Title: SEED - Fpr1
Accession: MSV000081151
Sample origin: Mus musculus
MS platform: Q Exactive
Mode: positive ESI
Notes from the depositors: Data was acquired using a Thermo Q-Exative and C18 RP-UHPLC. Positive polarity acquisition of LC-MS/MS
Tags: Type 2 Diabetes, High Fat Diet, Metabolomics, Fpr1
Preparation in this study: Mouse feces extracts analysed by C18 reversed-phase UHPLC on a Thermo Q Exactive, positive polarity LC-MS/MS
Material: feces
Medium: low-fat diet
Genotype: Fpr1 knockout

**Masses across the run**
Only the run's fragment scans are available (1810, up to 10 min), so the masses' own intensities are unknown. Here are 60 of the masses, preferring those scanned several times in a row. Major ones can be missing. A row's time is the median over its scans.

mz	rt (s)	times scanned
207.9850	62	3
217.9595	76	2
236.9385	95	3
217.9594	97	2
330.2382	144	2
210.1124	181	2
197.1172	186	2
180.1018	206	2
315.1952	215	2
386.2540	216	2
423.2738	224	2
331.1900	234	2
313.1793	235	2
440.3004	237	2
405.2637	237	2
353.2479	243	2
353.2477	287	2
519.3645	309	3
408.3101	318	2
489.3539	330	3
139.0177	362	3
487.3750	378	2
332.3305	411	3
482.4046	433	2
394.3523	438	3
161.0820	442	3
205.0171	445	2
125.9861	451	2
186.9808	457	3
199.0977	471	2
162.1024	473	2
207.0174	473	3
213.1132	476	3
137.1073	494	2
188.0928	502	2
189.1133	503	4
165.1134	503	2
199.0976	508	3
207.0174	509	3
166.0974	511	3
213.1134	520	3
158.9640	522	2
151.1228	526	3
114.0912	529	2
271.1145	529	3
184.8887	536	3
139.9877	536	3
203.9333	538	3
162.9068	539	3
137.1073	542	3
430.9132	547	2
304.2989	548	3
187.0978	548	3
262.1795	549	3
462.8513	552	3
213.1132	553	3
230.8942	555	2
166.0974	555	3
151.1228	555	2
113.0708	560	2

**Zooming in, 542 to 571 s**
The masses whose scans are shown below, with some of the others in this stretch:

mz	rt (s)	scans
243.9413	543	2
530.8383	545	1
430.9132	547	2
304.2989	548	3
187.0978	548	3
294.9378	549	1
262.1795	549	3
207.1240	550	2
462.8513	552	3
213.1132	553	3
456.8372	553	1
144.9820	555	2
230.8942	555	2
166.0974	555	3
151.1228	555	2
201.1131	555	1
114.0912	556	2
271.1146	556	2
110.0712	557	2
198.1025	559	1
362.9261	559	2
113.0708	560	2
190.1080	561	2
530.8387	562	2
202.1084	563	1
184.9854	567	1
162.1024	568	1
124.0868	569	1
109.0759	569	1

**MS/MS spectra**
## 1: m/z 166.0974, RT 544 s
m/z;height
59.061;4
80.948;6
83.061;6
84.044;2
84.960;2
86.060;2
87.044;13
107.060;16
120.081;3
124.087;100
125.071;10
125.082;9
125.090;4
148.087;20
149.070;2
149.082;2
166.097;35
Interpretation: Composition C8H12N3O+; not identified further. (p = 0.99).
Peak formulas, by exact mass:
- 166.097 C8H12N3O+ (precursor)
- 148.087 C8H10N3+
- 125.071 C6H9N2O+
- 124.087 C6H10N3+
- 107.060 C6H7N2+
- 83.061 C4H7N2+

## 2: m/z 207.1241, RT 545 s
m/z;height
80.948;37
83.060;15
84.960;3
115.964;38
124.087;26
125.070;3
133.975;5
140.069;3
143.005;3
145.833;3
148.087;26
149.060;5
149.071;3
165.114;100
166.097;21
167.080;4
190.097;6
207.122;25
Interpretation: Composition C10H15N4O+; not identified further. (p = 0.95).
Peak formulas, by exact mass:
- 207.122 C10H15N4O+ (precursor)
- 190.097 C10H12N3O+
- 166.097 C8H12N3O+
- 165.114 C8H13N4+
- 148.087 C8H10N3+
- 124.087 C6H10N3+
- 83.060 C4H7N2+

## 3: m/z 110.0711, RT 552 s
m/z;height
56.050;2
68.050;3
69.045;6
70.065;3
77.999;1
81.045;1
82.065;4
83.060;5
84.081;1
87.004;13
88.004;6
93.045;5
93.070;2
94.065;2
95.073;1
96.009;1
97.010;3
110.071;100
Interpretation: Composition C5H8N3+; not identified further.

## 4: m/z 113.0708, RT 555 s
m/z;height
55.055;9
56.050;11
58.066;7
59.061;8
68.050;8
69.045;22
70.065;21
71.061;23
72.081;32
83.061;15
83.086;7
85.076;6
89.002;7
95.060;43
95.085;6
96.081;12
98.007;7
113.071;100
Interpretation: Ion C5H9N2O+, likely [M+H]+ of C5H8N2O; structure open. (p = 0.98).
Peak formulas, by exact mass:
- 113.071 C5H9N2O+ (precursor)
- 95.060 C5H7N2+
- 85.076 C4H9N2+
- 83.061 C4H7N2+
- 71.061 C3H7N2+
- 70.065 C4H8N+
- 69.045 C3H5N2+
- 68.050 C4H6N+
- 59.061 C2H7N2+
- 58.066 C3H8N+
- 56.050 C3H6N+
- 55.055 C4H7+
Chance of each structure for C5H8N2O [M+H]+:
- 6-Methyl-2,3,4,5-tetrahydropyridazin-3-one, CC1=NNC(=O)CC1, p=39%
- something else, p=61%

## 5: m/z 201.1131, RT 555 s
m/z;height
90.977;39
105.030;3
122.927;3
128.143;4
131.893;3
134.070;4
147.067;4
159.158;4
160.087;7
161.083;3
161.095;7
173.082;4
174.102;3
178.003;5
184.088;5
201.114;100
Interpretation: Tentative composition C11H13N4+. This spectrum alone may not be enough to confirm it.

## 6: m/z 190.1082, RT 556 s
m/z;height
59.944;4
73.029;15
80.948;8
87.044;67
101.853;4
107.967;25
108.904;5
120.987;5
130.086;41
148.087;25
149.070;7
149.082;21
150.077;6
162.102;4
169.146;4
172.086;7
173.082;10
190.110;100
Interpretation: Mass differences fit NH3 to 173.082, C2H4O2 to 130.086. Fragments with one fitting formula: 173.082 C9H9N4+, 150.077 C6H8N5+, 149.082 C7H9N4+, 148.087 C8H10N3+, 130.086 C6H12NO2+, 87.044 C4H7O2+, 73.029 C3H5O2+.

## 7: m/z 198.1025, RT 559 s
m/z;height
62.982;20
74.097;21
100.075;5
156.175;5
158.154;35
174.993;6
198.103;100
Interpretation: Fragments with one fitting formula: 74.097 C4H12N+.

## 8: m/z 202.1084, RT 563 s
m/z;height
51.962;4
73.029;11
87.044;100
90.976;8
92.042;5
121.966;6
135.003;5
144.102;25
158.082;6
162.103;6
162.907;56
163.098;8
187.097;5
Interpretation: Fragments with one fitting formula: 158.082 C7H12NO3+, 144.102 C7H14NO2+, 87.044 C4H7O2+, 73.029 C3H5O2+.

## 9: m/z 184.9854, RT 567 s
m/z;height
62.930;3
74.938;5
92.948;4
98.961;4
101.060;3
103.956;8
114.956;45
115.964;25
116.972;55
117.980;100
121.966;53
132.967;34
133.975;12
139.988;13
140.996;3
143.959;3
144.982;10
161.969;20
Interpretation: Reads as inorganic or metal-containing ion. (p = 0.80)

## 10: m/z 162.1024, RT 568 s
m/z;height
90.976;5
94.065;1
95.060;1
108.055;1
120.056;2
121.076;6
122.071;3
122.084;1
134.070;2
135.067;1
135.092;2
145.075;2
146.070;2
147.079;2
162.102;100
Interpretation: Tentative composition C9H12N3+. (p = 0.87).
Peak formulas, by exact mass:
- 162.102 C9H12N3+ (precursor)
- 147.079 C8H9N3+•
- 146.070 C8H8N3+
- 145.075 C9H9N2+
- 135.092 C8H11N2+
- 134.070 C7H8N3+
- 122.084 C7H10N2+•
- 122.071 C6H8N3+
- 121.076 C7H9N2+
- 120.056 C6H6N3+
- 108.055 C5H6N3+
- 95.060 C5H7N2+
- 94.065 C6H8N+

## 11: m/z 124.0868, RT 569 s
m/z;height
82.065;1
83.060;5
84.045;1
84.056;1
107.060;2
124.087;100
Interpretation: Composition C6H10N3+; not identified further. (p = 1.00).
Peak formulas, by exact mass:
- 124.087 C6H10N3+ (precursor)
- 107.060 C6H7N2+
- 84.056 C3H6N3+
- 83.060 C4H7N2+
- 82.065 C5H8N+

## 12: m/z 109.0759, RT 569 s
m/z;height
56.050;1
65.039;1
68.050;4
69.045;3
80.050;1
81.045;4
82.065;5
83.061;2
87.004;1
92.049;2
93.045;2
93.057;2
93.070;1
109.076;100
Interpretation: Composition C6H9N2+; not identified further. (p = 1.00).
Peak formulas, by exact mass:
- 109.076 C6H9N2+ (precursor)
- 93.057 C6H7N+•
- 93.045 C5H5N2+
- 92.049 C6H6N+
- 83.061 C4H7N2+
- 82.065 C5H8N+
- 81.045 C4H5N2+
- 80.050 C5H6N+
- 69.045 C3H5N2+
- 68.050 C4H6N+
- 65.039 C5H5+
- 56.050 C3H6N+

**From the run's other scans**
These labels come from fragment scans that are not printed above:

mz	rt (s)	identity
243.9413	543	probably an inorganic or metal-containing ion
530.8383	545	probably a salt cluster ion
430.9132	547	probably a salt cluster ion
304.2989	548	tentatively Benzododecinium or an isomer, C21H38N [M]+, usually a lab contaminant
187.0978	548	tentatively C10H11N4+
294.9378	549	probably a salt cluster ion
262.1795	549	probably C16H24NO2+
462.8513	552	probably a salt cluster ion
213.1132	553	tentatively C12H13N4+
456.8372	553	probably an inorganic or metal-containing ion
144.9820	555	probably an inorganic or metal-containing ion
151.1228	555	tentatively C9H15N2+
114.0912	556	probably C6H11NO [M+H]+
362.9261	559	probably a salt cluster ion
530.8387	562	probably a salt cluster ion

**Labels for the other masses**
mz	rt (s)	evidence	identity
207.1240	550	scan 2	C10H15N4O+
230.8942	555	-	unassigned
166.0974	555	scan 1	C8H12N3O+
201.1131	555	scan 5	tentatively C11H13N4+
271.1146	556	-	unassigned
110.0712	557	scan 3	probably C5H8N3+
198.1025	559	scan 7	unassigned
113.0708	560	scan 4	probably C5H8N2O [M+H]+
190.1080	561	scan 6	unassigned
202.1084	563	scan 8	unassigned
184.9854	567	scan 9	probably an inorganic or metal-containing ion
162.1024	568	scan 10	tentatively C9H12N3+
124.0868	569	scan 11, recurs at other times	C6H10N3+ (perhaps background, or a peak's tail)
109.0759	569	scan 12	C6H9N2+